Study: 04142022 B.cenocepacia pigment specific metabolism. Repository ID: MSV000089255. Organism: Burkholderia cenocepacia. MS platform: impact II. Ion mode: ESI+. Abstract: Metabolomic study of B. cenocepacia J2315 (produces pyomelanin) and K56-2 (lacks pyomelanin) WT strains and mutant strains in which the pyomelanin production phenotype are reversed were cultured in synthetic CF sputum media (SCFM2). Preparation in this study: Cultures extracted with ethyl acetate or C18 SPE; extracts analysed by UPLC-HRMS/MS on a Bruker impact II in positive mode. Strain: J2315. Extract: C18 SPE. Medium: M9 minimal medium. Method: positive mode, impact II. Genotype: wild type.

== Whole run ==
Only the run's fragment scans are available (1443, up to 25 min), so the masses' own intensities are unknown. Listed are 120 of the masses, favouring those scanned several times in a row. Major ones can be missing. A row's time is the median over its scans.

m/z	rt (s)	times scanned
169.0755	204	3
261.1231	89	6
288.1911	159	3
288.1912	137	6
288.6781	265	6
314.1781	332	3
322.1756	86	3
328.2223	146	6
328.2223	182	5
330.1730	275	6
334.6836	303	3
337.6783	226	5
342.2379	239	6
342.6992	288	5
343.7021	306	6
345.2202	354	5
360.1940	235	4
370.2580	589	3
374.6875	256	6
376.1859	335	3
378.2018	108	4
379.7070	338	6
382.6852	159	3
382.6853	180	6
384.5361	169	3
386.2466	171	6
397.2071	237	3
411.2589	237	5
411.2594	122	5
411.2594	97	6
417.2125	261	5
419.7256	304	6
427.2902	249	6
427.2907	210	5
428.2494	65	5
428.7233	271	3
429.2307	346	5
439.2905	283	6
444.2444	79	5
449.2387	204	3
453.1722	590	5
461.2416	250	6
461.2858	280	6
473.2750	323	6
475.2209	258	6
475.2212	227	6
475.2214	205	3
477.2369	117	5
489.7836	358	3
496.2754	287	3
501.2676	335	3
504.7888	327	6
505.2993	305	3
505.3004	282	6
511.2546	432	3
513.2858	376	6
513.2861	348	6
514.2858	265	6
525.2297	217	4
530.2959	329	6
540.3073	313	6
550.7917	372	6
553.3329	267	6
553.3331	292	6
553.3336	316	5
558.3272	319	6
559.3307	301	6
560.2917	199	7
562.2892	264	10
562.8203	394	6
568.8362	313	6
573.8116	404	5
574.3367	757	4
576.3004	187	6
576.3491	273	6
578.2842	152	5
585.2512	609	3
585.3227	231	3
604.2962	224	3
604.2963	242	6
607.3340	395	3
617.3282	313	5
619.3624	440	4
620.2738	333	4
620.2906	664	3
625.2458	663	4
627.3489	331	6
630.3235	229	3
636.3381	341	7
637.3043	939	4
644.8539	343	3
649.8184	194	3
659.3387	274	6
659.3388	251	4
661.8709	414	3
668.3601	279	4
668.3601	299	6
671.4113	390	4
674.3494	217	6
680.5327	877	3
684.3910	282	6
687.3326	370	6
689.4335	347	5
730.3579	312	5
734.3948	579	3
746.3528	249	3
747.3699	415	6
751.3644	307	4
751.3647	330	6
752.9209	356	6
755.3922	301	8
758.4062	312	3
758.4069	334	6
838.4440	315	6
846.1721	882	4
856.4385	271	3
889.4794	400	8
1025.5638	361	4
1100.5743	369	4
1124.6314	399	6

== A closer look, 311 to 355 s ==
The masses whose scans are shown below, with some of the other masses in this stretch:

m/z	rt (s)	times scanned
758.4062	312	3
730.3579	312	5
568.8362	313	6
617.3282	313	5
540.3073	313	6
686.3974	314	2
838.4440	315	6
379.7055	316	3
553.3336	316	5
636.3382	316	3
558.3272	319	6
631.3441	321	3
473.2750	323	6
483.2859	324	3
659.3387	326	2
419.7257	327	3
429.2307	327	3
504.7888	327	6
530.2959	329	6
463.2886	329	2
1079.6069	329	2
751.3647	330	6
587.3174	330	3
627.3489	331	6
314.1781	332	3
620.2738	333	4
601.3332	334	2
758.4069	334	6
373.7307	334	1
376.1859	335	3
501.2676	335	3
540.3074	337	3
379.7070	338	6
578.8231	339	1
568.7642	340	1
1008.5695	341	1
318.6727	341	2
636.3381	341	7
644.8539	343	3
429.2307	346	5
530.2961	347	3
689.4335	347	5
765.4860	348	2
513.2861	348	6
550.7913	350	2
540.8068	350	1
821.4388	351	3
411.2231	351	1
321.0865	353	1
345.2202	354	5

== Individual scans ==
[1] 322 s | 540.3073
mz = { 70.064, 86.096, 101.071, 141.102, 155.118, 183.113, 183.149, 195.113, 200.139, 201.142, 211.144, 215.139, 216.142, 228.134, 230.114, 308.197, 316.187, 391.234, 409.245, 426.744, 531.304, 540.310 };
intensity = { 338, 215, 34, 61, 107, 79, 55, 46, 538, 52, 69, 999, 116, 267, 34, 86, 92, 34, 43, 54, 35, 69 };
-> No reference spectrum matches. Formula: undetermined. Low-mass fragments fit 141.102 C7H13N2O+, 86.096 C5H12N+, 70.064 C4H8N+.

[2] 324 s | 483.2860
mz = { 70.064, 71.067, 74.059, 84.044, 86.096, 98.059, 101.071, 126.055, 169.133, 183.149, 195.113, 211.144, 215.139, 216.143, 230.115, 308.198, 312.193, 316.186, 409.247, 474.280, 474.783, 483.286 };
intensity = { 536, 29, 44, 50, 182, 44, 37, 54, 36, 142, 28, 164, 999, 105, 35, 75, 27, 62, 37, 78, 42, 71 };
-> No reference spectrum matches. Formula: undetermined. Low-mass fragments fit 126.055 C6H8NO2+, 86.096 C5H12N+, 70.064 C4H8N+.

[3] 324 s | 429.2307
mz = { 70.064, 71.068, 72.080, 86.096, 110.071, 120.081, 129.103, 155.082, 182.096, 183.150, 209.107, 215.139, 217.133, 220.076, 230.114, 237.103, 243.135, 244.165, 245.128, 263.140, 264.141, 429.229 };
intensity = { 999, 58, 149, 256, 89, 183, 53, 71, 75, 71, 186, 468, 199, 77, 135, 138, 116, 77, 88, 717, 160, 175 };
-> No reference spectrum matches. Formula: undetermined. Low-mass fragments fit 120.081 C8H10N+, 110.071 C5H8N3+, 86.096 C5H12N+, 72.080 C4H10N+, 70.064 C4H8N+.

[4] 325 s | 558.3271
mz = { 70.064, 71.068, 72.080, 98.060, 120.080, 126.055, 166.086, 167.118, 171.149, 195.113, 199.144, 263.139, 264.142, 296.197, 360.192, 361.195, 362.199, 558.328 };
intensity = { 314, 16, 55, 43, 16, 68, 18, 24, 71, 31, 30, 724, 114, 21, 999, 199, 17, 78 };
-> Likely CC(C)C(N)C(=O)NC(C(=O)N1CCCC1C(=O)N1CCCC1C(=O)NC(Cc1ccccc1)C(=O)O)C(C)C or a close isomer (C29H43N5O6, [M+H]+). Likely class: Polypeptides.
Peak assignments: 70.064 C4H8N+ | 72.080 C4H10N+ | 98.060 C5H8NO+ | 126.055 C6H8NO2+ | 171.149 C9H19N2O+ | 558.328 precursor

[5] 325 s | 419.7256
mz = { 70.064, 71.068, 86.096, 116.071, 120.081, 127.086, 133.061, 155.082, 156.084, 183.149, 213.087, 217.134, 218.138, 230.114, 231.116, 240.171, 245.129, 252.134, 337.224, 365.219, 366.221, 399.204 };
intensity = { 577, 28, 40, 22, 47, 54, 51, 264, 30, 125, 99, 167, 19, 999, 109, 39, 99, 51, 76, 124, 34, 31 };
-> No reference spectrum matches. Formula: undetermined. Low-mass fragments fit 127.086 C6H11N2O+, 70.064 C4H8N+.

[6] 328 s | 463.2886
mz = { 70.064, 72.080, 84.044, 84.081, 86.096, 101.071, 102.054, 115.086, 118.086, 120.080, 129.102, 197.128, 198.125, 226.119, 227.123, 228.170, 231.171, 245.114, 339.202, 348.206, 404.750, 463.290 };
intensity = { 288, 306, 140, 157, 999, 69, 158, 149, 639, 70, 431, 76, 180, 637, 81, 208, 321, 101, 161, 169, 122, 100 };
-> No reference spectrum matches. Formula: undetermined. Low-mass fragments fit 129.102 C6H13N2O+, 120.080 C8H10N+, 118.086 C5H12NO2+, 115.086 C5H11N2O+, 102.054 C4H8NO2+, 101.071 C4H9N2O+, 86.096 C5H12N+, 84.081 C5H10N+, 84.044 C4H6NO+, 72.080 C4H10N+, 70.064 C4H8N+.

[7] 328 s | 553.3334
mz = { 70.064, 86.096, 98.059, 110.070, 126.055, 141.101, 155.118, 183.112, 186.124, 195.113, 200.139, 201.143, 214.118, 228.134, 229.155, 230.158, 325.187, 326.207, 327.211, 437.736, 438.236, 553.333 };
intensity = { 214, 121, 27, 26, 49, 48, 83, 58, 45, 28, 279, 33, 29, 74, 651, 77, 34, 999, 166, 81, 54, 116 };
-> Tentatively CCC(C)C(NC(=O)C(N)CC(N)=O)C(=O)N1CCCC1C(=O)N1CCCC1C(=O)NC(CC(C)C)C(=O)O or a related isomer (C26H44N6O7, [M+H]+). Likely class: Polypeptides.
Peak assignments: 70.064 C4H8N+ | 86.096 C5H12N+ | 126.055 C6H8NO2+ | 141.101 C7H13N2O+ | 155.118 C8H15N2O+ | 183.112 C9H15N2O2+ | 186.124 C8H16N3O2+ | 200.139 C9H18N3O2+ | 228.134 C10H18N3O3+ | 229.155 C11H21N2O3+ | 438.236 C25H32N3O4+ | 553.333 precursor

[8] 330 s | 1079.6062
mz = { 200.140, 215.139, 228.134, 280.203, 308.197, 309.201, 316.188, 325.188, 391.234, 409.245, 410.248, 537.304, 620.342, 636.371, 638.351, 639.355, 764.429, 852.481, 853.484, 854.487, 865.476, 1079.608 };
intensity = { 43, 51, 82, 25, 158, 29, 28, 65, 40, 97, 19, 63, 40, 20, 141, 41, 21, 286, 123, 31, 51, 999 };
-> Tentatively CCC(C)C(NC(=O)C(N)CC(N)=O)C(=O)N1CCCC1C(=O)N1CCCC1C(=O)NC(CC(C)C)C(=O)NC(C(=O)NC(CCC(N)=O)C(=O)NC(C(=O)N1CCCC1C(=O)NC(C(=O)O)C(C)C)C(C)O)C(C)O or a related isomer (C49H82N12O15, [M+H]+). Likely class: Polypeptides.
Structure candidates for C49H82N12O15 [M+H]+, most likely first: CCC(C)C(NC(=O)C(N)CC(N)=O)C(=O)N1CCCC1C(=O)N1CCCC1C(=O)NC(CC(C)C)C(=O)NC(C(=O)NC(CCC(N)=O)C(=O)NC(C(=O)N1CCCC1C(=O)NC(C(=O)O)C(C)C)C(C)O)C(C)O 0.23 | not listed 0.77
Peak assignments: 228.134 C10H18N3O3+ | 308.197 C18H28O4+• | 325.188 C16H21N8+ | 409.245 C21H29N8O+ | 1079.608 precursor

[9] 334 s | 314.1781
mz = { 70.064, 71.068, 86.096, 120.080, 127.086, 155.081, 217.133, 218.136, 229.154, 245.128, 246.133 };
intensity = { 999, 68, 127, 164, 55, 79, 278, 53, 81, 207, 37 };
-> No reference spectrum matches. Formula candidates: C16H28NO3S+ 0.41. Low-mass fragments fit 127.086 C6H11N2O+, 120.080 C8H10N+, 86.096 C5H12N+, 70.064 C4H8N+.

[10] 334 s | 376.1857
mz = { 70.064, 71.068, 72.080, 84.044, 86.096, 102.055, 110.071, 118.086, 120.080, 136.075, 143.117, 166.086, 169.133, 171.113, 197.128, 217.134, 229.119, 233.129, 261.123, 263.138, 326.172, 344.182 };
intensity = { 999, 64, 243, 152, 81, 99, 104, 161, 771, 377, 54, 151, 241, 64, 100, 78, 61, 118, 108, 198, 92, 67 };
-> Ion C19H26N3O5+, likely [M+H]+ of C19H25N3O5; structure open.
Peak assignments: 70.064 C4H8N+ | 72.080 C4H10N+ | 84.044 C4H6NO+ | 86.096 C5H12N+ | 102.055 C4H8NO2+ | 110.071 C5H8N3+ | 118.086 C5H12NO2+ | 120.080 C8H10N+ | 136.075 C8H10NO+ | 143.117 C7H15N2O+ | 166.086 C9H12NO2+ | 169.133 C9H17N2O+ | 171.113 C8H15N2O2+ | 197.128 C10H17N2O2+ | 261.123 C14H17N2O3+ | 263.138 C14H19N2O3+

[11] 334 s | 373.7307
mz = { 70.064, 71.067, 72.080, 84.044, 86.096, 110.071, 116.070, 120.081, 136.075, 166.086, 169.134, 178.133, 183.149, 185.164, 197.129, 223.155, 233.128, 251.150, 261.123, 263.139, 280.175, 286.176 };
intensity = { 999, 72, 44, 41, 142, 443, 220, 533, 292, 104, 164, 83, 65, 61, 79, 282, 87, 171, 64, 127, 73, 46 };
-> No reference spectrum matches. Formula: undetermined. Low-mass fragments fit 166.086 C9H12NO2+, 136.075 C8H10NO+, 120.081 C8H10N+, 116.070 C5H10NO2+, 110.071 C5H8N3+, 86.096 C5H12N+, 70.064 C4H8N+.

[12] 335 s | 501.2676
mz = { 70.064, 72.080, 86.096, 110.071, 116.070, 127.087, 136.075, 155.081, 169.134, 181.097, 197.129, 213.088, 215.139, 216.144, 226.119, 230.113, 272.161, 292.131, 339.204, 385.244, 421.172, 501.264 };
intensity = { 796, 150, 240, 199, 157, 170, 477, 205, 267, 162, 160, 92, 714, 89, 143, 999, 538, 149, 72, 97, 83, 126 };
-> Best ion formula, uncertain: C21H37N6O8+. A better scan would help confirm this.
Peak assignments: 70.064 C4H8N+ | 72.080 C4H10N+ | 86.096 C5H12N+ | 110.071 C5H8N3+ | 116.070 C5H10NO2+ | 127.087 C6H11N2O+ | 136.075 C8H10NO+ | 155.081 C7H11N2O2+ | 169.134 C9H17N2O+ | 181.097 C9H13N2O2+ | 213.088 C10H9N6+ | 215.139 C10H19N2O3+ | 230.113 C9H16N3O4+ | 385.244 C18H33N4O5+ | 501.264 precursor

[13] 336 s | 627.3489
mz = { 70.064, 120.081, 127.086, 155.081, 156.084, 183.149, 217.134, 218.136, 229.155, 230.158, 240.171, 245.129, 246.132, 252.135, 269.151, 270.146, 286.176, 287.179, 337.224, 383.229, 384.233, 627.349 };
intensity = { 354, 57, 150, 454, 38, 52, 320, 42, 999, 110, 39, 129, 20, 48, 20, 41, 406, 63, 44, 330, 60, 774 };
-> Likely Isoleucine, L-prolyl-phenylalanyl-prolylglycyl-prolyl-, CCC(C)C(NC(=O)C1CCCN1C(=O)CNC(=O)C1CCCN1C(=O)C(Cc1ccccc1)NC(=O)C1CCCN1)C(=O)O or a close isomer (C32H46N6O7, [M+H]+). Likely class: Polypeptides.
Peak assignments: 70.064 C4H8N+ | 120.081 C8H10N+ | 127.086 C6H11N2O+ | 155.081 C7H11N2O2+ | 183.149 C10H19N2O+ | 217.134 C13H17N2O+ | 229.155 C11H21N2O3+ | 627.349 precursor

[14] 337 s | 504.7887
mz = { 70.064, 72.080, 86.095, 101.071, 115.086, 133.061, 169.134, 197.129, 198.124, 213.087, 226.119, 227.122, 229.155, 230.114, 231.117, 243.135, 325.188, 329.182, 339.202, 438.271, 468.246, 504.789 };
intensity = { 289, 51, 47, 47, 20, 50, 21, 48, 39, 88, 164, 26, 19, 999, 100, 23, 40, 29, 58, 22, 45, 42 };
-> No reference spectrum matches. Formula: undetermined. Low-mass fragments fit 72.080 C4H10N+, 70.064 C4H8N+.

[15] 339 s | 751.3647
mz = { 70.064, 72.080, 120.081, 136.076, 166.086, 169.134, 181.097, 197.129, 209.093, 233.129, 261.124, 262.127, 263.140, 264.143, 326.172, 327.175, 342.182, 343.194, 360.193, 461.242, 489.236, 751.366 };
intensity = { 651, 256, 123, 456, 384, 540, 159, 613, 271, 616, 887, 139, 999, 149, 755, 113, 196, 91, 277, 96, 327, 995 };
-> Likely CC(C)C(NC(=O)C1CCCN1C(=O)C(N)Cc1ccc(O)cc1)C(=O)NC(CCC(=O)O)C(=O)N1CCCC1C(=O)NC(Cc1ccccc1)C(=O)O or a close isomer (C38H50N6O10, [M+H]+).
Peak assignments: 70.064 C4H8N+ | 72.080 C4H10N+ | 120.081 C8H10N+ | 136.076 C8H10NO+ | 166.086 C9H12NO2+ | 169.134 C9H17N2O+ | 181.097 C9H13N2O2+ | 261.124 C17H15N3+• | 263.140 C17H17N3+• | 461.242 C28H33N2O4+ | 489.236 C29H33N2O5+ | 751.366 precursor

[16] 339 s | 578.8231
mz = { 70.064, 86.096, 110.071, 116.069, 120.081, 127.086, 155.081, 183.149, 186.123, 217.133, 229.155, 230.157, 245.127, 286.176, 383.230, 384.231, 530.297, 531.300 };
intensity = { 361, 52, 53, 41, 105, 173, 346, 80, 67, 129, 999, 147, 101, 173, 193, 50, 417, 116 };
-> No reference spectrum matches. Formula: undetermined. Low-mass fragments fit 155.081 C7H11N2O2+, 120.081 C8H10N+, 110.071 C5H8N3+, 86.096 C5H12N+, 70.064 C4H8N+.

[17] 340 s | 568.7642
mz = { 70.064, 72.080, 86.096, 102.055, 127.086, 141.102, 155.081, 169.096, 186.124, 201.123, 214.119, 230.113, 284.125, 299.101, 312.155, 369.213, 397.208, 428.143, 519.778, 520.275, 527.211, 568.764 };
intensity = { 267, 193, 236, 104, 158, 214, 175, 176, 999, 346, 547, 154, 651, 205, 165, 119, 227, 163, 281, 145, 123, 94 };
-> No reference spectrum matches. Formula: undetermined. Low-mass fragments fit 169.096 C8H13N2O2+, 155.081 C7H11N2O2+, 141.102 C7H13N2O+, 127.086 C6H11N2O+, 102.055 C4H8NO2+, 86.096 C5H12N+, 72.080 C4H10N+.

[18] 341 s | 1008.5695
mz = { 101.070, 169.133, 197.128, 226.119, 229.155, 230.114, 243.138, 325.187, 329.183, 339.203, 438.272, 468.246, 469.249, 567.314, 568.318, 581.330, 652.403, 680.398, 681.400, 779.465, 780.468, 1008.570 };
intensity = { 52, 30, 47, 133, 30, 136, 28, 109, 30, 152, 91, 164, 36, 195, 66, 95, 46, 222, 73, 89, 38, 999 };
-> Tentatively CCC(C)C(NC(=O)C(CCC(=O)O)NC(=O)C(CC(C)C)NC(=O)C(CCC(N)=O)NC(=O)C1CCCN1C(=O)C(N)C(C)C)C(=O)NC(C(=O)N1CCCC1C(=O)NC(CC(N)=O)C(=O)O)C(C)C or a related isomer (C46H77N11O14, [M+H]+).
Structure candidates for C46H77N11O14 [M+H]+, most likely first: CCC(C)C(NC(=O)C(CCC(=O)O)NC(=O)C(CC(C)C)NC(=O)C(CCC(N)=O)NC(=O)C1CCCN1C(=O)C(N)C(C)C)C(=O)NC(C(=O)N1CCCC1C(=O)NC(CC(N)=O)C(=O)O)C(C)C 0.26 | not listed 0.74
Peak assignments: 101.070 C4H9N2O+ | 169.133 C9H17N2O+ | 197.128 C10H17N2O2+ | 226.119 C12H18O4+• | 230.114 C10H12N7+ | 325.187 C16H21N8+ | 329.183 C15H21N8O+ | 339.203 C17H23N8+ | 1008.570 precursor

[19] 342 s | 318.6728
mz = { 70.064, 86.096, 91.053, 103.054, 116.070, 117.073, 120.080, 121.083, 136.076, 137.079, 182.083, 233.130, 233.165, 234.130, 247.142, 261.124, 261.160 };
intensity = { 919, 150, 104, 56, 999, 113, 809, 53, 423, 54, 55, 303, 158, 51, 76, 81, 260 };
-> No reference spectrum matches. Formula: undetermined. Low-mass fragments fit 116.070 C5H10NO2+, 103.054 C8H7+, 86.096 C5H12N+, 70.064 C4H8N+.

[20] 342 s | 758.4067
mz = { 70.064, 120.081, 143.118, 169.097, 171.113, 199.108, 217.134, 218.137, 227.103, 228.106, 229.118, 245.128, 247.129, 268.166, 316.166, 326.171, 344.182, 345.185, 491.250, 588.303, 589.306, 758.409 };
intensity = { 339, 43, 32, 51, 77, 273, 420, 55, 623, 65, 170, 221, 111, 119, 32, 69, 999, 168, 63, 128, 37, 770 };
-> Ion C37H56N7O10+, likely [M+H]+ of C37H55N7O10; structure open. Likely class: Carboxylic acids and derivatives.
Structure candidates for C37H55N7O10 [M+H]+, most likely first: CC(NC(=O)C(N)C(C)C)C(=O)N1CCCC1C(=O)NC(Cc1ccccc1)C(=O)N1CCCC1C(=O)NC(CCC(=O)O)C(=O)NC(C(=O)O)C(C)C (in silico) 0.22 | not listed 0.78
Peak assignments: 70.064 C4H8N+ | 120.081 C8H10N+ | 169.097 C8H13N2O2+ | 171.113 C8H15N2O2+ | 199.108 C9H15N2O3+ | 217.134 C13H17N2O+ | 245.128 C14H17N2O2+ | 247.129 C11H15N6O+ | 268.166 C15H24O4+• | 326.171 C16H20N7O+ | 344.182 C16H22N7O2+ | 758.409 precursor

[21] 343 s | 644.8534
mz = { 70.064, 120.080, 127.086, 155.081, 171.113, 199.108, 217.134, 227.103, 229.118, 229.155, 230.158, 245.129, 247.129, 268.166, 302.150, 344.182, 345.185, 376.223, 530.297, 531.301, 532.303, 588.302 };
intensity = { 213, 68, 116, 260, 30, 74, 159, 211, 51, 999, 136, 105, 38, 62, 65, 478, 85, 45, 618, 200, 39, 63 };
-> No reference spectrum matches. Formula: undetermined. Low-mass fragments fit 155.081 C7H11N2O2+, 127.086 C6H11N2O+, 120.080 C8H10N+, 70.064 C4H8N+.

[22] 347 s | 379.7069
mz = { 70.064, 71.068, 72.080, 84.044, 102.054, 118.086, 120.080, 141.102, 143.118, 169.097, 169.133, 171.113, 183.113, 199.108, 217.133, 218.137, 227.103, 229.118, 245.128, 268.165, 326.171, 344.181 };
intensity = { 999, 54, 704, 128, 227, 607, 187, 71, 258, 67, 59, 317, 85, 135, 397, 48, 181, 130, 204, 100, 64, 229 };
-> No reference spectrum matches. Formula: undetermined. Low-mass fragments fit 171.113 C8H15N2O2+, 169.133 C9H17N2O+, 143.118 C7H15N2O+, 141.102 C7H13N2O+, 120.080 C8H10N+, 118.086 C5H12NO2+, 102.054 C4H8NO2+, 84.044 C4H6NO+, 72.080 C4H10N+, 70.064 C4H8N+.

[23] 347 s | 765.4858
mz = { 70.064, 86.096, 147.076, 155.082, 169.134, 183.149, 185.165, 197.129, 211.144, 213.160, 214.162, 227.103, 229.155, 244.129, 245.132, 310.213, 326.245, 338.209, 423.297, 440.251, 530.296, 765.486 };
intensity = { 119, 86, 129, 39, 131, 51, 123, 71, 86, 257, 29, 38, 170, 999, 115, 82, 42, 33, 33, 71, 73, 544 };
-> Ion C37H65N8O9+, likely [M+H]+ of C37H64N8O9; structure open.
Peak assignments: 70.064 C4H8N+ | 86.096 C5H12N+ | 147.076 C5H11N2O3+ | 169.134 C9H17N2O+ | 183.149 C10H19N2O+ | 185.165 C10H21N2O+ | 211.144 C11H19N2O2+ | 530.296 C27H40N5O6+ | 765.486 precursor

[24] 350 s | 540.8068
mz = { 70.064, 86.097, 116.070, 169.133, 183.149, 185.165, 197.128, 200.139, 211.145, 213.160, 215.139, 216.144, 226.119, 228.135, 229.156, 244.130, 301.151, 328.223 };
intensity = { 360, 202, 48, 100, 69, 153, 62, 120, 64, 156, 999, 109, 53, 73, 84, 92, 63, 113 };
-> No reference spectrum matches. Formula: undetermined. Low-mass fragments fit 169.133 C9H17N2O+, 86.097 C5H12N+, 70.064 C4H8N+.

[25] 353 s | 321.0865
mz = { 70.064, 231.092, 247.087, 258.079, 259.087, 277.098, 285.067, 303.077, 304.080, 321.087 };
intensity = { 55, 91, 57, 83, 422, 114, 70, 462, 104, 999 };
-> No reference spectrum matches. Formula: undetermined. Precursor loses C2H2O3 to 247.087. Low-mass fragments fit 70.064 C4H8N+.

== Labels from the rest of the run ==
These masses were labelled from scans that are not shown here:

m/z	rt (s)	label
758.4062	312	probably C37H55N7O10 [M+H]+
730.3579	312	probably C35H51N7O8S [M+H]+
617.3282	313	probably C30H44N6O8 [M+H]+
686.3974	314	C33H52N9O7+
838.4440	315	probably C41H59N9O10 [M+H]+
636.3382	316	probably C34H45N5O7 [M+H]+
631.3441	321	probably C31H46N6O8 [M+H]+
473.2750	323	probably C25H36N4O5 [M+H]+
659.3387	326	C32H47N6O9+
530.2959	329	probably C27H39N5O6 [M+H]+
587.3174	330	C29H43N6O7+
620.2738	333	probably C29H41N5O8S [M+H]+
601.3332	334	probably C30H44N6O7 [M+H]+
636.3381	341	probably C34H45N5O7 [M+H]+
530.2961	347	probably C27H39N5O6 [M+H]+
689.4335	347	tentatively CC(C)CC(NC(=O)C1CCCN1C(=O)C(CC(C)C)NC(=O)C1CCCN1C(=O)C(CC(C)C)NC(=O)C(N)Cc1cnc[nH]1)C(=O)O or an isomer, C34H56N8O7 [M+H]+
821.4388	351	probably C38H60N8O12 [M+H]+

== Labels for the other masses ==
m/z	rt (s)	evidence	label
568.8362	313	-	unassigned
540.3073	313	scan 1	unassigned
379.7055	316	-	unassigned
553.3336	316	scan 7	tentatively CCC(C)C(NC(=O)C(N)CC(N)=O)C(=O)N1CCCC1C(=O)N1CCCC1C(=O)NC(CC(C)C)C(=O)O or an isomer, C26H44N6O7 [M+H]+
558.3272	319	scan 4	likely CC(C)C(N)C(=O)NC(C(=O)N1CCCC1C(=O)N1CCCC1C(=O)NC(Cc1ccccc1)C(=O)O)C(C)C or an isomer, C29H43N5O6 [M+H]+
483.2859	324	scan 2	unassigned
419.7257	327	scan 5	unassigned
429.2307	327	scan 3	unassigned
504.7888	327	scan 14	unassigned
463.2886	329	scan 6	unassigned
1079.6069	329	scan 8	tentatively CCC(C)C(NC(=O)C(N)CC(N)=O)C(=O)N1CCCC1C(=O)N1CCCC1C(=O)NC(CC(C)C)C(=O)NC(C(=O)NC(CCC(N)=O)C(=O)NC(C(=O)N1CCCC1C(=O)NC(C(=O)O)C(C)C)C(C)O)C(C)O or an isomer, C49H82N12O15 [M+H]+
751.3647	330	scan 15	likely CC(C)C(NC(=O)C1CCCN1C(=O)C(N)Cc1ccc(O)cc1)C(=O)NC(CCC(=O)O)C(=O)N1CCCC1C(=O)NC(Cc1ccccc1)C(=O)O or an isomer, C38H50N6O10 [M+H]+
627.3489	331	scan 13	likely Isoleucine, L-prolyl-phenylalanyl-prolylglycyl-prolyl- or an isomer, C32H46N6O7 [M+H]+
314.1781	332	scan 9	unassigned
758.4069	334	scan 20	probably C37H55N7O10 [M+H]+
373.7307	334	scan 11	unassigned
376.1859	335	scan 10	probably C19H25N3O5 [M+H]+
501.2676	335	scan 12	tentatively C21H37N6O8+
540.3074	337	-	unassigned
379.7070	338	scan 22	unassigned
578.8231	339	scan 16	unassigned
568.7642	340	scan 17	unassigned
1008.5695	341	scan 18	tentatively CCC(C)C(NC(=O)C(CCC(=O)O)NC(=O)C(CC(C)C)NC(=O)C(CCC(N)=O)NC(=O)C1CCCN1C(=O)C(N)C(C)C)C(=O)NC(C(=O)N1CCCC1C(=O)NC(CC(N)=O)C(=O)O)C(C)C or an isomer, C46H77N11O14 [M+H]+
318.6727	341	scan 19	unassigned
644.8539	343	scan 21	unassigned
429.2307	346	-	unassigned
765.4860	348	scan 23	probably C37H64N8O9 [M+H]+
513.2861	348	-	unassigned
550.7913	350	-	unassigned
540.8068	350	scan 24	unassigned
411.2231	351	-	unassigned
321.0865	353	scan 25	unassigned
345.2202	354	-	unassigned